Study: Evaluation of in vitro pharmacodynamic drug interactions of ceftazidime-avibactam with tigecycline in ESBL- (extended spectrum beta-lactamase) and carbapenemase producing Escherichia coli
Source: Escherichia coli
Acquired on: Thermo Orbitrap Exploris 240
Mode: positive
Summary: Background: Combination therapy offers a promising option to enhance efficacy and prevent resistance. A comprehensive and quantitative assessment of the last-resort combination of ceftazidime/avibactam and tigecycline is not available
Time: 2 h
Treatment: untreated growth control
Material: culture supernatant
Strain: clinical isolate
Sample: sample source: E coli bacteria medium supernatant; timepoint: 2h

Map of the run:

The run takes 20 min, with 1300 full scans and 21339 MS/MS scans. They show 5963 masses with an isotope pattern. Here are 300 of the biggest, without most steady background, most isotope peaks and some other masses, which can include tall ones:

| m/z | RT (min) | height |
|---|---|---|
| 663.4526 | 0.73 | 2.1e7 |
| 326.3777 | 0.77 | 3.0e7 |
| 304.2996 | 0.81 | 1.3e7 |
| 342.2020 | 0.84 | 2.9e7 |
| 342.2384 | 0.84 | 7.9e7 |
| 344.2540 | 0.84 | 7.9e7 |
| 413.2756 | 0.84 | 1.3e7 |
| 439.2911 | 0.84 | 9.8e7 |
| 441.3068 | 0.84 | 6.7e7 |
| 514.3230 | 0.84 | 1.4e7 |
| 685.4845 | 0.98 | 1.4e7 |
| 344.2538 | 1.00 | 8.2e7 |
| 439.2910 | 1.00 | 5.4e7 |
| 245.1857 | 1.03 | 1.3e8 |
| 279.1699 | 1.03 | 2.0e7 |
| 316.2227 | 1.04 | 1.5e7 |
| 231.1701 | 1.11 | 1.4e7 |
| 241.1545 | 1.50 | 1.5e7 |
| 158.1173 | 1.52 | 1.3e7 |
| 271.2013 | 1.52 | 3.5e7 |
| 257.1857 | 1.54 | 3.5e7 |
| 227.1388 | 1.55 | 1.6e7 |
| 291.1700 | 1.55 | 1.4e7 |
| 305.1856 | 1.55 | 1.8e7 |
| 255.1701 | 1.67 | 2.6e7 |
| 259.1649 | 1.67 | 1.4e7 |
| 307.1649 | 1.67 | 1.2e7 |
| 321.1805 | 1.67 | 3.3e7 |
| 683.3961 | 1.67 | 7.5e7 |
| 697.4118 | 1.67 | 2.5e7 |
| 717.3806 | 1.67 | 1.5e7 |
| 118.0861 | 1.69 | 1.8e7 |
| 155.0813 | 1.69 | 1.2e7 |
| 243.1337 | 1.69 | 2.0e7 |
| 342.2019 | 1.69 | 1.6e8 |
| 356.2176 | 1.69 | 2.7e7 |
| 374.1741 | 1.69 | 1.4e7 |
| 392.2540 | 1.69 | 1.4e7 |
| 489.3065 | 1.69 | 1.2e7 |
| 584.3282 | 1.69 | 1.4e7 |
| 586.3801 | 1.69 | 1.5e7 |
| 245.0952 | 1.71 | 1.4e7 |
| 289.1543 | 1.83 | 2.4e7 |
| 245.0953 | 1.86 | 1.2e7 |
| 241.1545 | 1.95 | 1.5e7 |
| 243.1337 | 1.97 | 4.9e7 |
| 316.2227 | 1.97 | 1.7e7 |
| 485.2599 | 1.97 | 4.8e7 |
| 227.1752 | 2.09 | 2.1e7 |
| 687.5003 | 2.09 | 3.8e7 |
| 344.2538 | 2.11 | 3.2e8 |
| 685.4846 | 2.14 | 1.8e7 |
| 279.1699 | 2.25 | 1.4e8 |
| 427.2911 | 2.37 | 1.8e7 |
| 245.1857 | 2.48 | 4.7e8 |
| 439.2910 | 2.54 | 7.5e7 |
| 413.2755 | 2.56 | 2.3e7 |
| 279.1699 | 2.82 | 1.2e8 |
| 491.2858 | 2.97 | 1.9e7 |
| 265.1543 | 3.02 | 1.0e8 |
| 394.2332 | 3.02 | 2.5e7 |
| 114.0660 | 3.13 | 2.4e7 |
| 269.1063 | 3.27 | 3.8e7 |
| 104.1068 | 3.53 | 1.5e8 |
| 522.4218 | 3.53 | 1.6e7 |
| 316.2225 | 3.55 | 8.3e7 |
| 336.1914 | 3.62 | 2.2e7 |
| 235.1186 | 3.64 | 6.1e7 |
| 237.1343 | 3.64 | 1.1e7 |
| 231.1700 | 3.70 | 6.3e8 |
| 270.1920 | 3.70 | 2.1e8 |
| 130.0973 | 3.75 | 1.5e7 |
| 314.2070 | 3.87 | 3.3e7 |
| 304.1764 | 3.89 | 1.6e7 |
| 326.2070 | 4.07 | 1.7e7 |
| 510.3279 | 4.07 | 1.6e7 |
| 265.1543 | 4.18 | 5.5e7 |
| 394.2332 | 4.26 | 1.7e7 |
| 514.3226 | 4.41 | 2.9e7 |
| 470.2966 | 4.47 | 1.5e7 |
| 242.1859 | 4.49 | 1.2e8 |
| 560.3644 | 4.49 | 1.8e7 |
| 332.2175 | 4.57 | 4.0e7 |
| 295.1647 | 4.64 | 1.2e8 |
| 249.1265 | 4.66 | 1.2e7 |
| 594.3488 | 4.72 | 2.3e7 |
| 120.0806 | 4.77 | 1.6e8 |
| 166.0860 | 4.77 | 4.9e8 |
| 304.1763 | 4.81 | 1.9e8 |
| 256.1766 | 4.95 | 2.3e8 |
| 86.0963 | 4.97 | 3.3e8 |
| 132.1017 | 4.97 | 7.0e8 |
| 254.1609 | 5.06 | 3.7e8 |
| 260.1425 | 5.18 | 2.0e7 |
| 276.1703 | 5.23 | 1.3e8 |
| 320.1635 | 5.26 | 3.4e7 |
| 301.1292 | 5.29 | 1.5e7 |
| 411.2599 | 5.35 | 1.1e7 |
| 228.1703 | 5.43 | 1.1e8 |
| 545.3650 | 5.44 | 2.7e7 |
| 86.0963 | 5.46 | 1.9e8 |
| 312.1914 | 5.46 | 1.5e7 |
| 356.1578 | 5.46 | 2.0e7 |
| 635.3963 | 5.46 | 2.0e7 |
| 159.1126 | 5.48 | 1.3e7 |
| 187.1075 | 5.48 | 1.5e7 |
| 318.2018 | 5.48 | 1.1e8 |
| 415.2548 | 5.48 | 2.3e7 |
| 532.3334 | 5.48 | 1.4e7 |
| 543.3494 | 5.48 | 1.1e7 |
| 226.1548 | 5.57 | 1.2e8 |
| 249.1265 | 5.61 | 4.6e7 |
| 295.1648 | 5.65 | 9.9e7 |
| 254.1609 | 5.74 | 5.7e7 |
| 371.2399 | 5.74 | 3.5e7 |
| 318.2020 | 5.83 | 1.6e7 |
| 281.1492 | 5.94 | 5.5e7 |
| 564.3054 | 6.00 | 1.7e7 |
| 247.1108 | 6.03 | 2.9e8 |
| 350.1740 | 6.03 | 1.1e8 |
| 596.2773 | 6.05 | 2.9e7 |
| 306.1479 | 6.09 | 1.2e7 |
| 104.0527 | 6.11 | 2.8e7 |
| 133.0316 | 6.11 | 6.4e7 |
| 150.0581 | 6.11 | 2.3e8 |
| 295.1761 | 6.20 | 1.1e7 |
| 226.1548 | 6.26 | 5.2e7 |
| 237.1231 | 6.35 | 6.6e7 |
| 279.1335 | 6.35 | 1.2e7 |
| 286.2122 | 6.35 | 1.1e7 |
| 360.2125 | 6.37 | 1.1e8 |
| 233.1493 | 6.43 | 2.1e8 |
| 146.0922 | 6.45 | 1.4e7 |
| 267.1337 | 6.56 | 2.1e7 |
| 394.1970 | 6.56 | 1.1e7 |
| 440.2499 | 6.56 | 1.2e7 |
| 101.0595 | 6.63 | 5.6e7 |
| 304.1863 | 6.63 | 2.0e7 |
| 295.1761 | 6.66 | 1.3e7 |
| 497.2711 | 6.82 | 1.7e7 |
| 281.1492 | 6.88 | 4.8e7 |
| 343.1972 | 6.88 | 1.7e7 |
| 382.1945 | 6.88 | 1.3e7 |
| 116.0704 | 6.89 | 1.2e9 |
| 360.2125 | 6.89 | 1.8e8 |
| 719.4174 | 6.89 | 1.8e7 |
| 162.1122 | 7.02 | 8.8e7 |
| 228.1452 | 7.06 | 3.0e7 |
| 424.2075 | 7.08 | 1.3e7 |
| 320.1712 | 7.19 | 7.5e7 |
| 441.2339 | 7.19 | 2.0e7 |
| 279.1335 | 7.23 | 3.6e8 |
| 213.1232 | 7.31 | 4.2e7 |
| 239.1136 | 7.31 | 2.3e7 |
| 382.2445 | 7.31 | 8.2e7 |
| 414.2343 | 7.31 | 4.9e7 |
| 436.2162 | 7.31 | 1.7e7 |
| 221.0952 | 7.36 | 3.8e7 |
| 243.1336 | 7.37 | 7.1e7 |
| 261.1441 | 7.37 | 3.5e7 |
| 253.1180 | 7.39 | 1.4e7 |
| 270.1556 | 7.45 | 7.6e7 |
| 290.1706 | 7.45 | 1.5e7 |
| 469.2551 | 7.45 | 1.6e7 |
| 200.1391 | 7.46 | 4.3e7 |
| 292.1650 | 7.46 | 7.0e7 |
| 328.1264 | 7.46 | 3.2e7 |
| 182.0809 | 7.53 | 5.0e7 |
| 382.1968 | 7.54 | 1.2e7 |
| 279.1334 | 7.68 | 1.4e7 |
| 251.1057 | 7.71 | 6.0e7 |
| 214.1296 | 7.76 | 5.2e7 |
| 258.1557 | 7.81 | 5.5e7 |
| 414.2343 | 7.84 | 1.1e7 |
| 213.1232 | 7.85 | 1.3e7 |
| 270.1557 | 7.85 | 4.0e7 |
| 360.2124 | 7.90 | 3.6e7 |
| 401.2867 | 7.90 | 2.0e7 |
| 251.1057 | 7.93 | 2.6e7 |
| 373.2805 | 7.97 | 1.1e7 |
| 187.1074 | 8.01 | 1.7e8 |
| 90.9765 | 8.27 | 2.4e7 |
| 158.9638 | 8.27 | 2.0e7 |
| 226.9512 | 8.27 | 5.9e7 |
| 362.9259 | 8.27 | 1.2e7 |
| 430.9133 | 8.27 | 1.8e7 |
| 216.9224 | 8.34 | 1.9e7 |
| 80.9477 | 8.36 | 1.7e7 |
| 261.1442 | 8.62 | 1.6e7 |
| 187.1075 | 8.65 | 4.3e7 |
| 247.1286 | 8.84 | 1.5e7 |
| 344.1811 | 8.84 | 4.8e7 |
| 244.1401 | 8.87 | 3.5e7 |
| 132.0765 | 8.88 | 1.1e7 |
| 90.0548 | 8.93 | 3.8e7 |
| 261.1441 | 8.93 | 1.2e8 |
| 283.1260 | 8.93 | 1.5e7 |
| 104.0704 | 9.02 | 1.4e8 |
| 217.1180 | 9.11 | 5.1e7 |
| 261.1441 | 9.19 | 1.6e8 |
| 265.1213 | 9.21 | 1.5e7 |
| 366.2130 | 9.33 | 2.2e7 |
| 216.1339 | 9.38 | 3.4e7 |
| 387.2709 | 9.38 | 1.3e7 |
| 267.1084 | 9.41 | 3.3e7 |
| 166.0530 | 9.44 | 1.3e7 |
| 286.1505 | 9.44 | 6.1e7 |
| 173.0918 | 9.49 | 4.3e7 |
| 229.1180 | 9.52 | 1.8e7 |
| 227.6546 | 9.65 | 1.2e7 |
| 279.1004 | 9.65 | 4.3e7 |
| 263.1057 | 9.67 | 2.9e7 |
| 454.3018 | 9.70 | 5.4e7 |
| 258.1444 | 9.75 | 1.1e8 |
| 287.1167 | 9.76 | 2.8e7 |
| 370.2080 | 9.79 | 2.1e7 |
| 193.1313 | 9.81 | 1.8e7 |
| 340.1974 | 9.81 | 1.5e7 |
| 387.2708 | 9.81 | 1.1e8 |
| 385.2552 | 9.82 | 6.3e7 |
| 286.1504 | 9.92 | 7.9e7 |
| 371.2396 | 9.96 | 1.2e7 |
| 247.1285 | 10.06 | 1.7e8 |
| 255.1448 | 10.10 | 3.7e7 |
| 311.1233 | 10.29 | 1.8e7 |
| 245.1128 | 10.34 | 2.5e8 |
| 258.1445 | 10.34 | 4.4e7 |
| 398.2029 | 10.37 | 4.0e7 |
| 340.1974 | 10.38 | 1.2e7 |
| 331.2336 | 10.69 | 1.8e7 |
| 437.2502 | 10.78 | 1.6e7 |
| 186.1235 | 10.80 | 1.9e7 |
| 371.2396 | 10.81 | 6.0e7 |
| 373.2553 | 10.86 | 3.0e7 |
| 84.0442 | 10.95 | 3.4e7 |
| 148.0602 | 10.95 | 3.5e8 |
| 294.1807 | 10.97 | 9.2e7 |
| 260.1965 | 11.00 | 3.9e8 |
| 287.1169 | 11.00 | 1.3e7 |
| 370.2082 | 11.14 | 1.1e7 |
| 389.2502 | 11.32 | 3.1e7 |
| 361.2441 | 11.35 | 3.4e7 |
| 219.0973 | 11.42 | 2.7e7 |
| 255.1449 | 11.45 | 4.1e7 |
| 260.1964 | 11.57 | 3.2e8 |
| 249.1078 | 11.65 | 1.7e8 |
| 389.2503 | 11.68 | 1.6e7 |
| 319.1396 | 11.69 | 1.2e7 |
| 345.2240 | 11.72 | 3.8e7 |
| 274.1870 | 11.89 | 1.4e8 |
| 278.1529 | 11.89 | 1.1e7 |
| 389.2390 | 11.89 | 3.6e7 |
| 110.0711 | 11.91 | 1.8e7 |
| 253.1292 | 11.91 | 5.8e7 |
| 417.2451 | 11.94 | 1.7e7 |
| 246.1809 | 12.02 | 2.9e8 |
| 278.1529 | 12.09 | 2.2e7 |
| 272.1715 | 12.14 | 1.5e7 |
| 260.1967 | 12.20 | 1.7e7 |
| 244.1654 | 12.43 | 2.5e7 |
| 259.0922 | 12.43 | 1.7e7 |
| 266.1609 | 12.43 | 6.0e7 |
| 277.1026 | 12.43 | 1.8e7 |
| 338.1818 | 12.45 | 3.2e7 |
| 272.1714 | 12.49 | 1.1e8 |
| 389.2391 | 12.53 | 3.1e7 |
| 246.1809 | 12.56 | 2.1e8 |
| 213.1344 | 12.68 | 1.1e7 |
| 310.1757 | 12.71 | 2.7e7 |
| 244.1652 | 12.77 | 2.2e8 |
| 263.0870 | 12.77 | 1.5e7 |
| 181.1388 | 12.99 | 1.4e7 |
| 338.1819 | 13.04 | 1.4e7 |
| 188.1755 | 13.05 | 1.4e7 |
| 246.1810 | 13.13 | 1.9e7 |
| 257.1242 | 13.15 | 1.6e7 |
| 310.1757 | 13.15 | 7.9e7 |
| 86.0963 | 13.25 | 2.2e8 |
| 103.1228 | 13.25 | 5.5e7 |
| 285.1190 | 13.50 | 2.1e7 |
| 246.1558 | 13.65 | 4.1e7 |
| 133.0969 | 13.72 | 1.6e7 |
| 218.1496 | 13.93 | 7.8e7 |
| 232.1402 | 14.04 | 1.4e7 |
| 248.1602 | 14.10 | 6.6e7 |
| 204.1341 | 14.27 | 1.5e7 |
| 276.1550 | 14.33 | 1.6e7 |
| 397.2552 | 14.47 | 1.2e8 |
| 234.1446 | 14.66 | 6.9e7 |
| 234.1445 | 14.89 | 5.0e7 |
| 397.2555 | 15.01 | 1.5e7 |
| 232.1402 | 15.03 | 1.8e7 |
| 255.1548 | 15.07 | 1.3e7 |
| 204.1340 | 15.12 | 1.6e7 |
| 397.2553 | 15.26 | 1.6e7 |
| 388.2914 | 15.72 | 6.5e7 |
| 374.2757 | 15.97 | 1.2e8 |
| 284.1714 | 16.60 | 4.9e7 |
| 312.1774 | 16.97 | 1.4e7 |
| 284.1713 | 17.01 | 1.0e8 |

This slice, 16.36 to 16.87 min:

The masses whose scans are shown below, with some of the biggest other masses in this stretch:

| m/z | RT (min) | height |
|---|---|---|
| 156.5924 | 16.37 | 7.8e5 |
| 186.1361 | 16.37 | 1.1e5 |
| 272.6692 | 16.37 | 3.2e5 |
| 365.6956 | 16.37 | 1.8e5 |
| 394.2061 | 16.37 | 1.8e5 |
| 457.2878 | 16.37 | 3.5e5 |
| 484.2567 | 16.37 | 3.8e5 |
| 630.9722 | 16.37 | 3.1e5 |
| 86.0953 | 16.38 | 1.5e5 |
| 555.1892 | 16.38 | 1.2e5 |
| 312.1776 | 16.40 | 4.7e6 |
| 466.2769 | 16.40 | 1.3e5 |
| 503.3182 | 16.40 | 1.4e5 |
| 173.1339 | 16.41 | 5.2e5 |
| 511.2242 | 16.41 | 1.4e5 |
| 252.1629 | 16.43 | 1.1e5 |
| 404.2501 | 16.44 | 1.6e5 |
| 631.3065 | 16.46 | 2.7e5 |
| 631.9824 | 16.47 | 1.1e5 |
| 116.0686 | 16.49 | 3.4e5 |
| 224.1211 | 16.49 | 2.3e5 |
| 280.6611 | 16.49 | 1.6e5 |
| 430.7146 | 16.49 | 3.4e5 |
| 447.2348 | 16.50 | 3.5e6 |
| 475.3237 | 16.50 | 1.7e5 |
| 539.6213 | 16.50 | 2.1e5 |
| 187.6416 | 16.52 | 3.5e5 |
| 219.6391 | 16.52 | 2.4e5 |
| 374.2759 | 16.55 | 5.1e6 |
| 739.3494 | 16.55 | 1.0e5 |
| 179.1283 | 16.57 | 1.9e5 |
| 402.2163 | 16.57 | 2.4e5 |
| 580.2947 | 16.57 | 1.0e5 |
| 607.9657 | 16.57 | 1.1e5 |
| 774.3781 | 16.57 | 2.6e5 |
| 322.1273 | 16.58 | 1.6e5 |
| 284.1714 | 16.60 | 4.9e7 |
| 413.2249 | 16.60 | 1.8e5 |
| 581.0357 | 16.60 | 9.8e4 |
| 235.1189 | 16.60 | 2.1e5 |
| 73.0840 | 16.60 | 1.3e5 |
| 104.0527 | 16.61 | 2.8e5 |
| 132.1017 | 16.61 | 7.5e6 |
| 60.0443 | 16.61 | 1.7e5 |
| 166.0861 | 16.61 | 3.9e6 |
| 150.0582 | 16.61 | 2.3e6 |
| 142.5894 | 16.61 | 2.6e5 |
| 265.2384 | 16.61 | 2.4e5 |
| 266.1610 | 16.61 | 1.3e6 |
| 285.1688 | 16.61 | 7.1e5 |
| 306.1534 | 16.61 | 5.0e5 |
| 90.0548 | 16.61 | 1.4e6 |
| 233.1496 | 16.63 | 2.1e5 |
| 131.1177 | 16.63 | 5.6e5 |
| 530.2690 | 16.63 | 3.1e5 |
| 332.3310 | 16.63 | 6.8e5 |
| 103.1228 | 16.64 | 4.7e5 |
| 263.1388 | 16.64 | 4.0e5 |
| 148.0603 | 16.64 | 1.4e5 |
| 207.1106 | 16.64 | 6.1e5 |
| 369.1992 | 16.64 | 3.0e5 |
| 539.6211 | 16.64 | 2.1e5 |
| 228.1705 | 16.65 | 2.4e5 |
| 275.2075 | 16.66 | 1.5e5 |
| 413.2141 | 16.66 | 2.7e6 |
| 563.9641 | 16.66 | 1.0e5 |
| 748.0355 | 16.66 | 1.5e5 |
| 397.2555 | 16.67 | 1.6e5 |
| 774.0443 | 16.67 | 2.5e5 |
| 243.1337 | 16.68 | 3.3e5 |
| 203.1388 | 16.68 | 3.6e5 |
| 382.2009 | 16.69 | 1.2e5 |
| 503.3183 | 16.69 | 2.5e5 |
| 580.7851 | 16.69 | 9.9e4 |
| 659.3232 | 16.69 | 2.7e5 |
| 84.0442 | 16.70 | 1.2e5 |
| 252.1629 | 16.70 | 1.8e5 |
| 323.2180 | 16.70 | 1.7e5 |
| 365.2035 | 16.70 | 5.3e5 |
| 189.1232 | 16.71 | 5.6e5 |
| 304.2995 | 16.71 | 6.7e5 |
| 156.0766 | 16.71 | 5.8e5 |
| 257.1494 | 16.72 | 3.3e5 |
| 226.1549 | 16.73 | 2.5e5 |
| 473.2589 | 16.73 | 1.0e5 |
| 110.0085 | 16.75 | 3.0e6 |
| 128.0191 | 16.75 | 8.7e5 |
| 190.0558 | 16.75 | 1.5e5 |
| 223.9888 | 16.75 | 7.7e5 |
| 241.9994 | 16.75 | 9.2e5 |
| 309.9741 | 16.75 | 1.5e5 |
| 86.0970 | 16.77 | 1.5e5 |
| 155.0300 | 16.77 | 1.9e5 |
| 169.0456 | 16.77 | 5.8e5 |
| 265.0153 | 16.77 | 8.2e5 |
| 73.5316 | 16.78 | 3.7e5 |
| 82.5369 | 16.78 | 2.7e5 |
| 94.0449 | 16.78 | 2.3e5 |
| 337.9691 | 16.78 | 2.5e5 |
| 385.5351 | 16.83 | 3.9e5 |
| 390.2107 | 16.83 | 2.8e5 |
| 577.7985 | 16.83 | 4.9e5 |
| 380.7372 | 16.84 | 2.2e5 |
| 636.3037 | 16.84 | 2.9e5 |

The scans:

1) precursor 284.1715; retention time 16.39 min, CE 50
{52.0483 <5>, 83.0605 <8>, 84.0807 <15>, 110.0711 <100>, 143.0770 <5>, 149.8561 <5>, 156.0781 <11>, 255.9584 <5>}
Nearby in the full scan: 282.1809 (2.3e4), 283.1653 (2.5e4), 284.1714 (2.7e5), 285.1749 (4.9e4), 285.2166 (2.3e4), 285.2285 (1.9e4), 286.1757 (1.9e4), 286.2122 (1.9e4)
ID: [M+H]+ of C12H21N5O3; a weak lead is lysylhistidine, NCCCCC(N)C(=O)NC(Cc1cnc[nH]1)C(=O)O or something close to it. Confidence 0.70. Class: Carboxylic acids and derivatives.
Peak assignments: 83.0605 C4H7N2+; 84.0807 C5H10N+; 110.0711 C5H8N3+

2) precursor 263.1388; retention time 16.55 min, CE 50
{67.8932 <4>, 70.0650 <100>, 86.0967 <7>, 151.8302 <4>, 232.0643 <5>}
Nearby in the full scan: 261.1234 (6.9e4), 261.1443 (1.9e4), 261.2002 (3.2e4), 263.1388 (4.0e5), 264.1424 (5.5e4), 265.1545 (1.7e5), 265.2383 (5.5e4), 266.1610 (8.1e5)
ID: Tentative composition C14H19N2O3+. Confidence 0.58.
Chance of each structure for C14H18N2O3 [M+H]+: 29% Prolylyphenylalanine, O=C(O)C(Cc1ccccc1)NC(=O)C1CCCN1; 71% other
Peak assignments: 70.0650 C4H8N+; 86.0967 C5H12N+

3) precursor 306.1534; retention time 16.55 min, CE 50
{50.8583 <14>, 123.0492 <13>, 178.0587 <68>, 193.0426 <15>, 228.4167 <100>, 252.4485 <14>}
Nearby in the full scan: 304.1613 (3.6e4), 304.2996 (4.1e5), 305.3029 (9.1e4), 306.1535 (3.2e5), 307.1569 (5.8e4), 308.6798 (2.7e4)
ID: Ion formula C12H21N5NaO3+; adduct and structure open. Another ion of the same compound would help confirm this. Much of the strong signal is not assigned to this ion.

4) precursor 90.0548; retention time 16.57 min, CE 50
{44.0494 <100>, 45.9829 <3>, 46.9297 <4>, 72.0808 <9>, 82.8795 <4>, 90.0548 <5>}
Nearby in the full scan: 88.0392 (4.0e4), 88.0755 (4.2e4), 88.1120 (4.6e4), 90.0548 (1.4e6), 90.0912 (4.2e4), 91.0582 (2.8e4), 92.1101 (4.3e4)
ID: Likely formula C3H7NO2 ([M+H]+, ion C3H8NO2+). Confidence 0.83.
Chance of each structure for C3H7NO2 [M+H]+: 37% Sarcosine, CNCC(=O)O; 63% other
Peak assignments: 44.0494 C2H6N+ (loss of CH2O2); 90.0548 precursor

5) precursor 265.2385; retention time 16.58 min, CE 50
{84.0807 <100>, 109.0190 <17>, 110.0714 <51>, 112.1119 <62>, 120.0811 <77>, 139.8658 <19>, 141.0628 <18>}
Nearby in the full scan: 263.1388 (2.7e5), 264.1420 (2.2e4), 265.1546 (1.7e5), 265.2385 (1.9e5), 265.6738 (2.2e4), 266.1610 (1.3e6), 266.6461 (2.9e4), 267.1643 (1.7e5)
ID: Likely formula C15H28N4 ([M+H]+, ion C15H29N4+). Confidence 0.89.
Chance of each structure for C15H28N4 [M+H]+: 19% NCCCNCCCCNCCCc1cccnc1 (in silico); 3% NCCCNCCCCNCc1ccc(CN)cc1; 78% other
Peak assignments: 84.0807 C5H10N+; 110.0714 C5H8N3+; 112.1119 C7H14N+; 120.0811 C8H10N+

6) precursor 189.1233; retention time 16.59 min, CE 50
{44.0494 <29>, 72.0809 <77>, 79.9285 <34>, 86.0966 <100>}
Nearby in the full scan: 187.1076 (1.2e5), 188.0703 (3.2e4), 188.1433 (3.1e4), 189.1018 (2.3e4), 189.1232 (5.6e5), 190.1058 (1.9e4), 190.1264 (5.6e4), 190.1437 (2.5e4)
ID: Likely formula C8H16N2O3 ([M+H]+, ion C8H17N2O3+). Confidence 0.91. Class: Carboxylic acids and derivatives.
Peak assignments: 44.0494 C2H6N+; 72.0809 C4H10N+; 86.0966 C5H12N+

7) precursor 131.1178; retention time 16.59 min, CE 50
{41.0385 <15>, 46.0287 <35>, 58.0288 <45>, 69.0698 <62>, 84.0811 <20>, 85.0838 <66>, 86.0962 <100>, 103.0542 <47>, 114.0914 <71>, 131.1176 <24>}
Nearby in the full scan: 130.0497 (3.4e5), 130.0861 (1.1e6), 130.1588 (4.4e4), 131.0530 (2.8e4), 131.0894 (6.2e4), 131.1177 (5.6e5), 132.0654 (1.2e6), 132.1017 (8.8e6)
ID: Likely formula C6H14N2O ([M+H]+, ion C6H15N2O+). Confidence 0.96. Class: Carboxylic acids and derivatives.
Chance of each structure for C6H14N2O [M+H]+: 45% N-(5-aminopentyl)formamide, NCCCCCNC=O; 55% other
Peak assignments: 41.0385 C3H5+ (loss of C3H10N2O); 46.0287 CH4NO+ (loss of C5H11N); 58.0288 C2H4NO+ (loss of C4H11N); 69.0698 C5H9+ (loss of CH6N2O); 84.0811 C5H10N+ (loss of CH5NO); 86.0962 C5H12N+ (loss of CH3NO); 114.0914 C6H12NO+ (loss of NH3); 131.1176 precursor

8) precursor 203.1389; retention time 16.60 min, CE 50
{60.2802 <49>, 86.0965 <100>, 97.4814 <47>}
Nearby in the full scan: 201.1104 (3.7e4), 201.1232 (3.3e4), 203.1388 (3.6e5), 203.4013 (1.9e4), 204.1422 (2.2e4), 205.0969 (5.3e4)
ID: Likely formula C9H18N2O3 ([M+H]+, ion C9H19N2O3+). Confidence 0.93. Class: Carboxylic acids and derivatives. This scan alone may not settle the call.
Chance of each structure for C9H18N2O3 [M+H]+: 22% Ala-Ile, CCC(C)C(NC(=O)C(C)N)C(=O)O; 4% Ala-Leu, CC(C)CC(NC(=O)C(C)N)C(=O)O; 74% other
Peak assignments: 86.0965 C5H12N+

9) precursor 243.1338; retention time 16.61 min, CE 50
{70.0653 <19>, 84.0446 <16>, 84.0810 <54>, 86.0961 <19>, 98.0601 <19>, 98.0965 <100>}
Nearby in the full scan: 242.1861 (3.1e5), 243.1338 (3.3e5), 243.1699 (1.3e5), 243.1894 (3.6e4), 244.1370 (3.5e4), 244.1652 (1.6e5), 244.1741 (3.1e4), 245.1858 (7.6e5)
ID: Ion formula C11H19N2O4+; adduct and structure open. Confidence 0.99.
Peak assignments: 70.0653 C4H8N+; 84.0446 C4H6NO+; 84.0810 C5H10N+; 86.0961 C5H12N+; 98.0601 C5H8NO+; 98.0965 C6H12N+

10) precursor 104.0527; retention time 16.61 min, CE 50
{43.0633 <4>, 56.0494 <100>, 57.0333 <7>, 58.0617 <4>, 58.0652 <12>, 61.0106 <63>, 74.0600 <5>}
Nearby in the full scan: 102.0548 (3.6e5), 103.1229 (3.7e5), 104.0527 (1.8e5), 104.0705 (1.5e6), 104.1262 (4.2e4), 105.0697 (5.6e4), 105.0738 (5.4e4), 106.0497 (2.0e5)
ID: Ion formula C4H10NS+; adduct and structure open. Possibly formed in the source. Confidence 1.00.
Peak assignments: 56.0494 C3H6N+ (loss of CH4S); 58.0652 C3H8N+ (loss of CH2S); 61.0106 C2H5S+ (loss of C2H5N)

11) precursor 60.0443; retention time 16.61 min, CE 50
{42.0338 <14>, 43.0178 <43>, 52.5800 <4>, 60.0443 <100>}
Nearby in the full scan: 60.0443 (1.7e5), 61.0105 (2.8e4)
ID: [M+H]+ of C2H5NO; a weak lead is Acetamide, CC(N)=O or something close to it. Confidence 0.52. Class: Carboximidic acids and derivatives.
Chance of each structure for C2H5NO [M+H]+: 48% Acetamide, CC(N)=O; 52% other
Peak assignments: 42.0338 C2H4N+ (loss of H2O); 43.0178 C2H3O+ (loss of NH3); 60.0443 precursor

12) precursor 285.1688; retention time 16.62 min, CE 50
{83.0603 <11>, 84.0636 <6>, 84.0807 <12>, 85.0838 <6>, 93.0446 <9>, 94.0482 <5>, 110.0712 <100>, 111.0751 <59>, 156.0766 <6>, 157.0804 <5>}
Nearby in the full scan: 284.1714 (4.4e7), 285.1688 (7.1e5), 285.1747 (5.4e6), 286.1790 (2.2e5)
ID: Fragments with one fitting formula: 156.0766 C6H10N3O2+, 110.0712 C5H8N3+, 93.0446 C5H5N2+, 84.0807 C5H10N+, 83.0603 C4H7N2+. The spectrum may be mixed.

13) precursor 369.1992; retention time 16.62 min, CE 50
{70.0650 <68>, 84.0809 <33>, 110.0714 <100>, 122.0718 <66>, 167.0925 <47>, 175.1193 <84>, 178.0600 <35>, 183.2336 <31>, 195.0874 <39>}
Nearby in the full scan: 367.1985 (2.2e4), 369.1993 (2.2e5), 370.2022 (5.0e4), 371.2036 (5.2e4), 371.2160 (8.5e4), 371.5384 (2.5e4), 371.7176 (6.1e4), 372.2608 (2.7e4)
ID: Ion formula C14H25N8O4+; adduct and structure open. Confidence 0.98.
Peak assignments: 70.0650 C4H8N+; 84.0809 C5H10N+; 110.0714 C5H8N3+; 122.0718 C6H8N3+; 167.0925 C7H11N4O+; 175.1193 C6H15N4O2+; 195.0874 C8H11N4O2+

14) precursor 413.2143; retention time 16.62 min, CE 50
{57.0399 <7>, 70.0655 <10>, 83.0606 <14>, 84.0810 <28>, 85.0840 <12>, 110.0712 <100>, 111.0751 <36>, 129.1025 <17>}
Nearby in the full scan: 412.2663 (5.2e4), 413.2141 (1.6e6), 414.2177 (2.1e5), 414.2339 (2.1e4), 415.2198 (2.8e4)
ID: [M+H]+ of C17H28N6O6; a weak lead is NCCCCC(NC(=O)C(N)Cc1cnc[nH]1)C(=O)NC(CCC(=O)O)C(=O)O or something close to it. Confidence 0.52. Class: Polypeptides.
Peak assignments: 70.0655 C4H8N+; 83.0606 C4H7N2+; 84.0810 C5H10N+; 110.0712 C5H8N3+; 129.1025 C6H13N2O+

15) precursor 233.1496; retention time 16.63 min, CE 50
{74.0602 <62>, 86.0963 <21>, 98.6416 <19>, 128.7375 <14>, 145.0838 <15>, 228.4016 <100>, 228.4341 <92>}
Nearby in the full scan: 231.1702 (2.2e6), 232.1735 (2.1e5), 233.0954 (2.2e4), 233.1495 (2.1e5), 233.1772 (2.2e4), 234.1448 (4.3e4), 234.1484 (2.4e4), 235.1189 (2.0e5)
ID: Ion formula C10H21N2O4+; adduct and structure open. Much of the strong signal is not assigned to this ion.

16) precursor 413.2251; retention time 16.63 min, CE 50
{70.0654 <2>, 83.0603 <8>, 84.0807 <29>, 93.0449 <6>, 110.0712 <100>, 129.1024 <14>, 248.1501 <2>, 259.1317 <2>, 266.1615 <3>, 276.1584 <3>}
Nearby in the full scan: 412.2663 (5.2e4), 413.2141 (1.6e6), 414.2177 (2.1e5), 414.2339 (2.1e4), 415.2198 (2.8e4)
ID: Tentative composition C16H29N8O5+. Confidence 0.61. The spectrum may be mixed.
Peak assignments: 83.0603 C4H7N2+; 84.0807 C5H10N+; 93.0449 C5H5N2+; 110.0712 C5H8N3+; 129.1024 C6H13N2O+

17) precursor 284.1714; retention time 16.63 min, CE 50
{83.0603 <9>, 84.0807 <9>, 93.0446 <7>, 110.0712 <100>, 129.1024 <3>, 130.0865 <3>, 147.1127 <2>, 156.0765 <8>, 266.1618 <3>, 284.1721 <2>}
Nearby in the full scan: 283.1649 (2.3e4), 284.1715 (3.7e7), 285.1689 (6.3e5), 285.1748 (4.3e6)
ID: [M+H]+ of C12H21N5O3; a weak lead is Histidinyl-Lysine, NCCCCC(NC(=O)C(N)Cc1c[nH]cn1)C(=O)O or something close to it. Confidence 0.51.
Chance of each structure for C12H21N5O3 [M+H]+: 33% Histidinyl-Lysine, NCCCCC(NC(=O)C(N)Cc1c[nH]cn1)C(=O)O; 14% lysylhistidine, NCCCCC(N)C(=O)NC(Cc1cnc[nH]1)C(=O)O; 53% other
Peak assignments: 83.0603 C4H7N2+; 84.0807 C5H10N+; 93.0446 C5H5N2+; 110.0712 C5H8N3+; 156.0765 C6H10N3O2+; 284.1721 precursor

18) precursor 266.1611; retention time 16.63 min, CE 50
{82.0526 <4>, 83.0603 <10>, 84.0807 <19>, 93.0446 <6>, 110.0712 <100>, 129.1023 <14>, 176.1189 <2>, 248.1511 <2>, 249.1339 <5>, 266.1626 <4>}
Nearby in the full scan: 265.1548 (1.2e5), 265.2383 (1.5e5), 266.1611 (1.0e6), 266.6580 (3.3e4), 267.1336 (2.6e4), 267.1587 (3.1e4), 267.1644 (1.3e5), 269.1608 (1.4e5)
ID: Ion formula C12H20N5O2+; adduct and structure open. Confidence 0.95.
Peak assignments: 83.0603 C4H7N2+; 84.0807 C5H10N+; 93.0446 C5H5N2+; 110.0712 C5H8N3+; 129.1023 C6H13N2O+; 249.1339 C12H17N4O2+ (loss of NH3); 266.1626 precursor

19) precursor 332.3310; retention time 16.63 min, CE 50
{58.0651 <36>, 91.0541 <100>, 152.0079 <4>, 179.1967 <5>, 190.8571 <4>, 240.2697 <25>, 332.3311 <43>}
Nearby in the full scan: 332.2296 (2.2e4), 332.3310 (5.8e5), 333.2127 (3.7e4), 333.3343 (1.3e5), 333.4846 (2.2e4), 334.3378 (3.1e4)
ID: [M]+ of C23H42N: Benzyl-dimethyl-tetradecylammonium, CCCCCCCCCCCCCC[N+](C)(C)Cc1ccccc1, or an isomer much like it. Confidence 0.96. Class: Benzene and substituted derivatives.
Peak assignments: 58.0651 C3H8N+; 91.0541 C7H7+; 332.3311 precursor

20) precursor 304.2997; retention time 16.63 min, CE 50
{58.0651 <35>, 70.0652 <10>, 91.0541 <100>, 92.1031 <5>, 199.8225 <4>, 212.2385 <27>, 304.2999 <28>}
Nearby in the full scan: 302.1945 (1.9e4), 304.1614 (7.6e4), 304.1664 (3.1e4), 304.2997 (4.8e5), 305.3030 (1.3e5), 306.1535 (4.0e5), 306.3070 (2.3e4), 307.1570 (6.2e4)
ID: [M]+ of C21H38N: Benzododecinium, CCCCCCCCCCCC[N+](C)(C)Cc1ccccc1, or an isomer much like it. Confidence 0.97. Class: Benzene and substituted derivatives.
Peak assignments: 58.0651 C3H8N+; 70.0652 C4H8N+; 91.0541 C7H7+; 304.2999 precursor

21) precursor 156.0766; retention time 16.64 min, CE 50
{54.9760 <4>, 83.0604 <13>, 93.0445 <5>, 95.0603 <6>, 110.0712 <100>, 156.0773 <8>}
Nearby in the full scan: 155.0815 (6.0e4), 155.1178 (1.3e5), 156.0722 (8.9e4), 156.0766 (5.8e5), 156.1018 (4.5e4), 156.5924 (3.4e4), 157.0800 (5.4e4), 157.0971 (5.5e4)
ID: Ion formula C6H10N3O2+; adduct and structure open. Confidence 1.00. Class: Carboxylic acids and derivatives. Possibly formed in the source.
Peak assignments: 83.0604 C4H7N2+ (loss of C2H3NO2); 93.0445 C5H5N2+ (loss of CH5NO2); 95.0603 C5H7N2+ (loss of CH3NO2); 110.0712 C5H8N3+ (loss of CH2O2); 156.0773 precursor

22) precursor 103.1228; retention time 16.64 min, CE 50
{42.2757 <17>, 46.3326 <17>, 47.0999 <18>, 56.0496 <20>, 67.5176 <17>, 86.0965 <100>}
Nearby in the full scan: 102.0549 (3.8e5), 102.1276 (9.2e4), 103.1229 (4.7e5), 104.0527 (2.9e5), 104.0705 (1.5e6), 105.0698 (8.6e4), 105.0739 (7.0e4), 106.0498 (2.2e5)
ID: Likely formula C5H14N2 ([M+H]+, ion C5H15N2+). Confidence 0.89. Class: Organonitrogen compounds.
Chance of each structure for C5H14N2 [M+H]+: 5% Cadaverine, NCCCCCN; 5% 1-N',2-dimethylpropane-1,1-diamine, CNC(N)C(C)C; 5% Dimethylaminopropylamine, CN(C)CCCN; 5% N-Isopropylethylenediamine, CC(C)NCCN; 3% N'-methyl-N'-propan-2-ylmethanediamine, CC(C)N(C)CN; 77% other
Peak assignments: 56.0496 C3H6N+; 86.0965 C5H12N+ (loss of NH3)

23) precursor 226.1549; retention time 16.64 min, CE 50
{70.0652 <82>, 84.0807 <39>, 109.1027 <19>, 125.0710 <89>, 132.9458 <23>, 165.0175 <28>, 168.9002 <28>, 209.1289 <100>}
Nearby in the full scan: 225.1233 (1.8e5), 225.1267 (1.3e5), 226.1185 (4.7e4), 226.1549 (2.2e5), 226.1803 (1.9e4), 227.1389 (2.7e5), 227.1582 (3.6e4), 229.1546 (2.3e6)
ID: Likely formula C11H19N3O2 ([M+H]+, ion C11H20N3O2+). Confidence 0.79. Class: Carboxylic acids and derivatives.
Peak assignments: 70.0652 C4H8N+; 84.0807 C5H10N+; 125.0710 C6H9N2O+; 209.1289 C11H17N2O2+ (loss of NH3)

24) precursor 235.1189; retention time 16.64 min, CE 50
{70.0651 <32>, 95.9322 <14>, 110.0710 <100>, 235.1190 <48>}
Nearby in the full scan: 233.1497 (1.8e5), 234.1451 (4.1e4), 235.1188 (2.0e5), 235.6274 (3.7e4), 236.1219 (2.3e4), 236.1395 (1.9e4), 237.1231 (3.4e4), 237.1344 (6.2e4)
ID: [M+H]+ of C11H14N4O2: Cyclo(his-pro), O=C1C(Cc2cnc[nH]2)N=C(O)C2CCCN12. Confidence 0.96. Class: Carboxylic acids and derivatives.
Chance of each structure for C11H14N4O2 [M+H]+: 96% Cyclo(his-pro), O=C1C(Cc2cnc[nH]2)N=C(O)C2CCCN12; 4% other
Peak assignments: 70.0651 C4H8N+ pyrrolinium (proline/pyrrolidine immonium); 110.0710 C5H8N3+ histidine immonium; 235.1190 precursor

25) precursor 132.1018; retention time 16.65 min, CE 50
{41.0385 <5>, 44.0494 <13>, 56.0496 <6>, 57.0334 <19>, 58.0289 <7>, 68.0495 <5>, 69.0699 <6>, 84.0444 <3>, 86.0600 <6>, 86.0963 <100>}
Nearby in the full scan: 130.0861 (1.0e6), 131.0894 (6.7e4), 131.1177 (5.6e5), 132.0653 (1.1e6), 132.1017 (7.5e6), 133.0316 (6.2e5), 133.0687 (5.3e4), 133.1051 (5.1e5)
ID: C6H13NO2, [M+H]+: Leucine or an isomer (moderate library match). CC(C)CC(N)C(=O)O The spectrum does not separate it from Norleucine (CCCCC(N)C(=O)O).
Peak assignments: 41.0385 C3H5+ (loss of C3H9NO2); 44.0494 C2H6N+ (loss of C4H8O2); 69.0699 C5H9+ (loss of CH5NO2); 86.0963 C5H12N+ (loss of CH2O2)

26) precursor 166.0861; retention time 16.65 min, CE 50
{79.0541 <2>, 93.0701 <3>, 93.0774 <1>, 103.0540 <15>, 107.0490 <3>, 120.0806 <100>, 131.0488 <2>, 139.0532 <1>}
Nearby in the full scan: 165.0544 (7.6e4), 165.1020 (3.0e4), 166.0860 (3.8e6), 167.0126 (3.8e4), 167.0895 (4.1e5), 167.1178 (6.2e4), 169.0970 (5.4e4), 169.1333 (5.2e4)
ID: Putatively Phenylalanine (C9H11NO2, [M+H]+): NC(Cc1ccccc1)C(=O)O No standard was run, so an isomer is possible.
Peak assignments: 79.0541 C6H7+ (loss of C3H5NO2); 93.0701 C7H9+ (loss of C2H3NO2); 103.0540 C8H7+ (loss of CH5NO2); 107.0490 C7H7O+ (loss of C2H5NO); 120.0806 C8H10N+ (loss of CH2O2); 131.0488 C9H7O+ (loss of H2O + NH3)

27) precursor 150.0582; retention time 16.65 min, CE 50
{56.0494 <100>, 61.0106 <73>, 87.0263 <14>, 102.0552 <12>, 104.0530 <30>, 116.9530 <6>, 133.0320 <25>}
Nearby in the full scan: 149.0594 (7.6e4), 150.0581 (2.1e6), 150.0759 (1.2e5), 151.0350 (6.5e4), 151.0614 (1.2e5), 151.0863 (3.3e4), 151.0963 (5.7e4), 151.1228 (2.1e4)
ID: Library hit: Methionine; C5H11NO2S; [M+H]+; CSCCC(N)C(=O)O. Compound class: Organic acids and derivatives / Carboxylic acids and derivatives.
Peak assignments: 56.0494 C3H6N+ (loss of C2H6O2S); 61.0106 C2H5S+ (loss of C3H7NO2); 87.0263 C4H7S+ (loss of CH5NO2); 102.0552 C4H8NO2+ (loss of CH4S); 104.0530 C4H10NS+ (loss of CH2O2); 133.0320 C5H9O2S+ (loss of NH3)

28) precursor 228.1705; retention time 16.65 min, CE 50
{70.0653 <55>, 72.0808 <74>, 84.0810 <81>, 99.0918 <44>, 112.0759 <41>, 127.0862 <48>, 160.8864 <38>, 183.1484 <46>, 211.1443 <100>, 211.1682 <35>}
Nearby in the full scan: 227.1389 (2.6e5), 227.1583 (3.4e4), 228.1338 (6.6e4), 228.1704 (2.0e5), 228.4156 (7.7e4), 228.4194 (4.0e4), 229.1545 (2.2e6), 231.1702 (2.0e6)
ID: Ion formula C11H22N3O2+; adduct and structure open. Confidence 0.97.
Peak assignments: 70.0653 C4H8N+; 72.0808 C4H10N+; 84.0810 C5H10N+; 99.0918 C5H11N2+; 112.0759 C6H10NO+; 127.0862 C6H11N2O+; 183.1484 C10H19N2O+ (loss of CH3NO); 211.1443 C11H19N2O2+ (loss of NH3)

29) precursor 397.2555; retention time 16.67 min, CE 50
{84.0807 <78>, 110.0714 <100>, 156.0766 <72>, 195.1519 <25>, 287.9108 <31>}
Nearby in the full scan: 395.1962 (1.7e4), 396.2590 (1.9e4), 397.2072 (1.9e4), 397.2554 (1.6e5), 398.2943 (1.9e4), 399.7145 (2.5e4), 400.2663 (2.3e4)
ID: [M+H]+ of C18H32N6O4; a weak lead is leucylhistidyllysine, CC(C)CC(N)C(=O)NC(Cc1cnc[nH]1)C(=O)NC(CCCCN)C(=O)O or something close to it. This scan alone may not settle the call. Confidence 0.50.
Peak assignments: 84.0807 C5H10N+; 110.0714 C5H8N3+; 156.0766 C6H10N3O2+

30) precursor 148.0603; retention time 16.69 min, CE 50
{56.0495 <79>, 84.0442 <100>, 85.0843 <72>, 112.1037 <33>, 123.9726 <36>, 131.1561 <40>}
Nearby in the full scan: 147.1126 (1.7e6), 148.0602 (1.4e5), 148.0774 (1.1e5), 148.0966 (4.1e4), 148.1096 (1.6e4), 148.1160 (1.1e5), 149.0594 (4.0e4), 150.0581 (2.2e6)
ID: Ion formula C5H10NO4+; adduct and structure open. This scan alone may not settle the call. Much of the strong signal is not assigned to this ion. The spectrum may be mixed.

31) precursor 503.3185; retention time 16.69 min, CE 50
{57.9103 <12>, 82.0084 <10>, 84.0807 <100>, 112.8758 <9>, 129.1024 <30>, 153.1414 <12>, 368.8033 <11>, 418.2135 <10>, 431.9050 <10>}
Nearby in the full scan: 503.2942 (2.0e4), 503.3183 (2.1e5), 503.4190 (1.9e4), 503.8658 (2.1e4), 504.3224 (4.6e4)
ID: Fragments with one fitting formula: 129.1024 C6H13N2O+, 84.0807 C5H10N+.

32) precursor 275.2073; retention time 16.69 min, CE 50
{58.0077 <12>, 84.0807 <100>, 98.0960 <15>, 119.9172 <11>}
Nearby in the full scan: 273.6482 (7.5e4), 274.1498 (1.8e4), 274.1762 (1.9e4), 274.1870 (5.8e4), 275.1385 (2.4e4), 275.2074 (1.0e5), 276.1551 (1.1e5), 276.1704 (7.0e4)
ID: Tentative composition C12H27N4O3+. Confidence 0.61. Class: Carboxylic acids and derivatives.
Peak assignments: 84.0807 C5H10N+; 98.0960 C6H12N+

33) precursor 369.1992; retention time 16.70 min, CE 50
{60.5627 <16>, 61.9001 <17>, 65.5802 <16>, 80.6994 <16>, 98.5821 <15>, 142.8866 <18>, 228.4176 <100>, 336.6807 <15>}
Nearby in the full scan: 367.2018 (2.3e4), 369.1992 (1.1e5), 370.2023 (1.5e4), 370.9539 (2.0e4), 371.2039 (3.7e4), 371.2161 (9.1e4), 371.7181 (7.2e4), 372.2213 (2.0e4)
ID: Ion formula C14H25N8O4+; adduct and structure open. This scan alone may not settle the call. Much of the strong signal is not assigned to this ion.

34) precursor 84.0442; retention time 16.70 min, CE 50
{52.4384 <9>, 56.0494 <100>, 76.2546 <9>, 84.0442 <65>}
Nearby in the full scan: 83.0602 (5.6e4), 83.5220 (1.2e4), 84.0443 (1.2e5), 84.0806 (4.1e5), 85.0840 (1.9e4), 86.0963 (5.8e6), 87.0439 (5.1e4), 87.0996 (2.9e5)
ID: Likely formula C4H5NO ([M+H]+, ion C4H6NO+). This scan alone may not settle the call. Confidence 0.75. The spectrum may be mixed.
Peak assignments: 56.0494 C3H6N+ (loss of CO); 84.0442 precursor

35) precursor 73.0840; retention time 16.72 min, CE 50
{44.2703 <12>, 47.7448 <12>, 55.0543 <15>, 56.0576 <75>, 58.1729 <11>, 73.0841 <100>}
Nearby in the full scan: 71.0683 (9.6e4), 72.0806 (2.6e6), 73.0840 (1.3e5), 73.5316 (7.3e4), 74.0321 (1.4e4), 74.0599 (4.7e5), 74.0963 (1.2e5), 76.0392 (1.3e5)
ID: Ion formula C4H10N+; adduct and structure open. The selected precursor is its M+1 isotope peak.

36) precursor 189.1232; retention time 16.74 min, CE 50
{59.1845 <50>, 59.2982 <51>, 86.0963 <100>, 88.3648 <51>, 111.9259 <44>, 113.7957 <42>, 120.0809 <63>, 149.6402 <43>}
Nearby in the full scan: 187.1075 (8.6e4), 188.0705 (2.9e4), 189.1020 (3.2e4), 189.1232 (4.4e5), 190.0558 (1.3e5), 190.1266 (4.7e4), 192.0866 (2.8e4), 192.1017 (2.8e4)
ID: Likely formula C8H16N2O3 ([M+H]+, ion C8H17N2O3+). Much of the strong signal is not assigned to this ion.

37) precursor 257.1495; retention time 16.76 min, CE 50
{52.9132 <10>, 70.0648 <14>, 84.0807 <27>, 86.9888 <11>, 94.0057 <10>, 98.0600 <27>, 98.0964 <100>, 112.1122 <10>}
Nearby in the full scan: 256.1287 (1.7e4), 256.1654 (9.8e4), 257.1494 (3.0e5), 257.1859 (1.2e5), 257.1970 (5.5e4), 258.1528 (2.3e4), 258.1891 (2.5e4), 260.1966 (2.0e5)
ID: Likely formula C12H20N2O4 ([M+H]+, ion C12H21N2O4+). Confidence 0.74.
Chance of each structure for C12H20N2O4 [M+H]+: 10% CCC(C)C(NC(=O)CN1CCCC1=O)C(=O)O; 6% CC(C)CC(NC(=O)C1CCCN1C=O)C(=O)O (in silico); 5% CCC(C)C(NC(=O)C1CCCN1C=O)C(=O)O (in silico); 3% CC(C)CC(NC(=O)CN1CCCC1=O)C(=O)O; 76% other
Peak assignments: 70.0648 C4H8N+; 84.0807 C5H10N+; 98.0600 C5H8NO+; 98.0964 C6H12N+; 112.1122 C7H14N+

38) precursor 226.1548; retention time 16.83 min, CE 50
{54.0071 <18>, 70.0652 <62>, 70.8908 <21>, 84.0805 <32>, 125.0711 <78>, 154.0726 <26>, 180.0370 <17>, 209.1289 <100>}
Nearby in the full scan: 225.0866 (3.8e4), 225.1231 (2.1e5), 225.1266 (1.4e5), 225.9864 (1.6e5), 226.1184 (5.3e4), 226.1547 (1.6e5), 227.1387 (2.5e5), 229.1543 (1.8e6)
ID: Likely formula C11H19N3O2 ([M+H]+, ion C11H20N3O2+). Confidence 0.81. Class: Carboxylic acids and derivatives. The spectrum may be mixed.
Peak assignments: 70.0652 C4H8N+; 84.0805 C5H10N+; 125.0711 C6H9N2O+; 154.0726 C7H10N2O2+•; 209.1289 C11H17N2O2+ (loss of NH3)

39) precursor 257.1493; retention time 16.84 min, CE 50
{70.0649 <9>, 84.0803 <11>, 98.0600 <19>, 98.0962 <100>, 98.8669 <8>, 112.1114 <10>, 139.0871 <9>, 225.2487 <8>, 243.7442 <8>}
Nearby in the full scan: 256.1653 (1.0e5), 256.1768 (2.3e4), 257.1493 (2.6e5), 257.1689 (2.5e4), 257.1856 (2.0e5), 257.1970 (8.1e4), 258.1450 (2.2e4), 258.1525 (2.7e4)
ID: Likely formula C12H20N2O4 ([M+H]+, ion C12H21N2O4+). Confidence 0.73. Class: Carboxylic acids and derivatives. The spectrum may be mixed.
Chance of each structure for C12H20N2O4 [M+H]+: 10% CCC(C)C(NC(=O)CN1CCCC1=O)C(=O)O; 6% CC(C)CC(NC(=O)C1CCCN1C=O)C(=O)O (in silico); 5% CCC(C)C(NC(=O)C1CCCN1C=O)C(=O)O (in silico); 3% CC(C)CC(NC(=O)CN1CCCC1=O)C(=O)O; 76% other
Peak assignments: 70.0649 C4H8N+; 84.0803 C5H10N+; 98.0600 C5H8NO+; 98.0962 C6H12N+; 112.1114 C7H14N+; 139.0871 C7H11N2O+

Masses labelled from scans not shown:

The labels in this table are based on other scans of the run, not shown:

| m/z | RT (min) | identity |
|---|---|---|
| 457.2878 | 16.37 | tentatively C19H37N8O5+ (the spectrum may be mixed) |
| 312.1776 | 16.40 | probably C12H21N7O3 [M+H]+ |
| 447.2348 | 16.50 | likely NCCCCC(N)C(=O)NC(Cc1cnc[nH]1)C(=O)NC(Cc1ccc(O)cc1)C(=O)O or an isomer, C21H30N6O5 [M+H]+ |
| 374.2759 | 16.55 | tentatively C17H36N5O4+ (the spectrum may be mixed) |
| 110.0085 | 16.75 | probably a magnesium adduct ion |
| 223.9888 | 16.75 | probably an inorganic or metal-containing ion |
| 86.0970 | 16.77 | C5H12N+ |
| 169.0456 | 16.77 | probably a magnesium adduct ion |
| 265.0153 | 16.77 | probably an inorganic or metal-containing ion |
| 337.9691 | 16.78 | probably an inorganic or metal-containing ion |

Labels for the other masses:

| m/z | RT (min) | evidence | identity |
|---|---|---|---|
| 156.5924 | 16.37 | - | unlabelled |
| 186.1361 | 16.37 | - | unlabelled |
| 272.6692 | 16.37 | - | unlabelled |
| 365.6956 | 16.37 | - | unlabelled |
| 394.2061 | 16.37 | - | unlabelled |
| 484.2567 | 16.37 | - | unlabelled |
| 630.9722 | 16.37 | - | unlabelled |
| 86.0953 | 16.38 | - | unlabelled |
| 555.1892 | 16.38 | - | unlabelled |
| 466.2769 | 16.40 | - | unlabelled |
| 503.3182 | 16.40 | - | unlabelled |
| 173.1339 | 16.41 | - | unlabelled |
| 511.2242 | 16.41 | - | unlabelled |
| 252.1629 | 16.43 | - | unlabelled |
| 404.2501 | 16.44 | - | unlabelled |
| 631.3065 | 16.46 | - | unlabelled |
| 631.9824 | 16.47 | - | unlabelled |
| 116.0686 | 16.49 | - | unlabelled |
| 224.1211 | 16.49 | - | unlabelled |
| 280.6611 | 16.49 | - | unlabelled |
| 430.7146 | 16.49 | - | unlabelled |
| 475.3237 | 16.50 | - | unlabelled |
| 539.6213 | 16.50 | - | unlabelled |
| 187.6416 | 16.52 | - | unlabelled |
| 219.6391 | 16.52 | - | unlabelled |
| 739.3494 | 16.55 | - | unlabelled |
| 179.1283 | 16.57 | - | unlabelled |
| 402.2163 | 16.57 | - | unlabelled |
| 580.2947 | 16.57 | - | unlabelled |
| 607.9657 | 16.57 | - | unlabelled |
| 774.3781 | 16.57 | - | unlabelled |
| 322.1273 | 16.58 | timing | probably [M+K]+ of the molecule that gives 284.1714 (tentatively lysylhistidine or an isomer) |
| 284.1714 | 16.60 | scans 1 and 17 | tentatively lysylhistidine or an isomer, C12H21N5O3 [M+H]+ |
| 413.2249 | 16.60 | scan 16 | tentatively C16H29N8O5+ (the spectrum may be mixed) |
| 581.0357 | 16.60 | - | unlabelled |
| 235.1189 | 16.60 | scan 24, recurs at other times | Cyclo(his-pro), C11H14N4O2 [M+H]+ (perhaps background, or a peak's tail) |
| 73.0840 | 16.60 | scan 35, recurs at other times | perhaps an isotope peak of C4H10N+ (perhaps background, or a peak's tail) |
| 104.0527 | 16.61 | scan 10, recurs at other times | C4H10NS+ (perhaps background, or a peak's tail) |
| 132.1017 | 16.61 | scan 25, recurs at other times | tentatively Leucine or an isomer, C6H13NO2 [M+H]+ (perhaps background, or a peak's tail) |
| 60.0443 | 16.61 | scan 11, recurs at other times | tentatively Acetamide or an isomer, C2H5NO [M+H]+ (perhaps background, or a peak's tail) |
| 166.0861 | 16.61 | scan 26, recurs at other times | putatively Phenylalanine, C9H11NO2 [M+H]+ (perhaps background, or a peak's tail) |
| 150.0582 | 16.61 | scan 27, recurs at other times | putatively Methionine, C5H11NO2S [M+H]+ (perhaps background, or a peak's tail) |
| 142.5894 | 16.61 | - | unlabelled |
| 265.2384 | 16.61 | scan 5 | probably C15H28N4 [M+H]+ |
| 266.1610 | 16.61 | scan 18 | C12H20N5O2+ |
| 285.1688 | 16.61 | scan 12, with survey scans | probably an isotope peak of 284.1714 |
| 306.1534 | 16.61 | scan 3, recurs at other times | probably C12H21N5NaO3+ (the spectrum may be mixed) (perhaps background, or a peak's tail) |
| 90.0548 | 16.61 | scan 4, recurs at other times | probably C3H7NO2 [M+H]+ (perhaps background, or a peak's tail) |
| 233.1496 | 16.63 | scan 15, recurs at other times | probably C10H21N2O4+ (the spectrum may be mixed) (perhaps background, or a peak's tail) |
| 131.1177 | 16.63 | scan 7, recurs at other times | probably C6H14N2O [M+H]+ (perhaps background, or a peak's tail) |
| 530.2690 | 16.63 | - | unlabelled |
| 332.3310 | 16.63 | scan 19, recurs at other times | Benzyl-dimethyl-tetradecylammonium or an isomer, C23H42N [M]+, usually a lab contaminant (perhaps background, or a peak's tail) |
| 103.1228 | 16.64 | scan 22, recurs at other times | probably C5H14N2 [M+H]+ (perhaps background, or a peak's tail) |
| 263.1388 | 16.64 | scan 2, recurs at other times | tentatively C14H19N2O3+ (perhaps background, or a peak's tail) |
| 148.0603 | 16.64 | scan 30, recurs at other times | probably C5H10NO4+ (the spectrum may be mixed) (perhaps background, or a peak's tail) |
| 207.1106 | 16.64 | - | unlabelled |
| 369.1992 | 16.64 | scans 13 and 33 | C14H25N8O4+ |
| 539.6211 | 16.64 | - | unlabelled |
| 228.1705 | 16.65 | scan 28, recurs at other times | C11H22N3O2+ (perhaps background, or a peak's tail) |
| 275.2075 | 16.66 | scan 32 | tentatively C12H27N4O3+ |
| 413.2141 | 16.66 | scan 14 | tentatively NCCCCC(NC(=O)C(N)Cc1cnc[nH]1)C(=O)NC(CCC(=O)O)C(=O)O or an isomer, C17H28N6O6 [M+H]+ |
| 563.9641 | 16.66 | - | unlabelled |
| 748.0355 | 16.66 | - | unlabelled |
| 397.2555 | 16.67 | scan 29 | tentatively leucylhistidyllysine or an isomer, C18H32N6O4 [M+H]+ |
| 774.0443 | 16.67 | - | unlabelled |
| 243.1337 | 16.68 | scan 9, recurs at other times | C11H19N2O4+ (perhaps background, or a peak's tail) |
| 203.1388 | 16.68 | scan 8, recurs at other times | probably C9H18N2O3 [M+H]+ (perhaps background, or a peak's tail) |
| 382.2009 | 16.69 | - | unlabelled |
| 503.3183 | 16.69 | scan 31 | unlabelled |
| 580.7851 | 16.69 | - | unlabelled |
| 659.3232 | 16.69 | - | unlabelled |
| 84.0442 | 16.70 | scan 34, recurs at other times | probably C4H5NO [M+H]+ (the spectrum may be mixed) (perhaps background, or a peak's tail) |
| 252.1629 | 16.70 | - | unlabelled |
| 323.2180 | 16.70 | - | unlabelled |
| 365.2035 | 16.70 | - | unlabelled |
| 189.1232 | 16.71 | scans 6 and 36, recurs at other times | probably C8H16N2O3 [M+H]+ (perhaps background, or a peak's tail) |
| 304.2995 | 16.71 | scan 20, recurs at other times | Benzododecinium or an isomer, C21H38N [M]+, usually a lab contaminant (perhaps background, or a peak's tail) |
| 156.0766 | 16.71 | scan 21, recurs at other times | C6H10N3O2+ (perhaps background, or a peak's tail) |
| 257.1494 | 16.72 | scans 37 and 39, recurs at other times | probably C12H20N2O4 [M+H]+ (perhaps background, or a peak's tail) |
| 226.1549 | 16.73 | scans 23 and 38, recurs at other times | probably C11H19N3O2 [M+H]+ (perhaps background, or a peak's tail) |
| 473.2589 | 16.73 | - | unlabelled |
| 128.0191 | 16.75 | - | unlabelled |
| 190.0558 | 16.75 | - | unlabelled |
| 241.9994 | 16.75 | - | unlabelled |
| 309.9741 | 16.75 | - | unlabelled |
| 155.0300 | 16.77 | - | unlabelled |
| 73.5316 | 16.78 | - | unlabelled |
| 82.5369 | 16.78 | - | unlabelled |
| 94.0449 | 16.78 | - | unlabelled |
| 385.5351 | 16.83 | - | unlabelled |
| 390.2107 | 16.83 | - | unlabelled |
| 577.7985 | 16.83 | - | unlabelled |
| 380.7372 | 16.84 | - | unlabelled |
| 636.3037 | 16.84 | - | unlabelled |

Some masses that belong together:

- At 16.60 min, 2 masses probably come from one molecule, tentatively lysylhistidine or an isomer (C12H21N5O3): 284.1714 [M+H]+ and 322.1273 [M+K]+.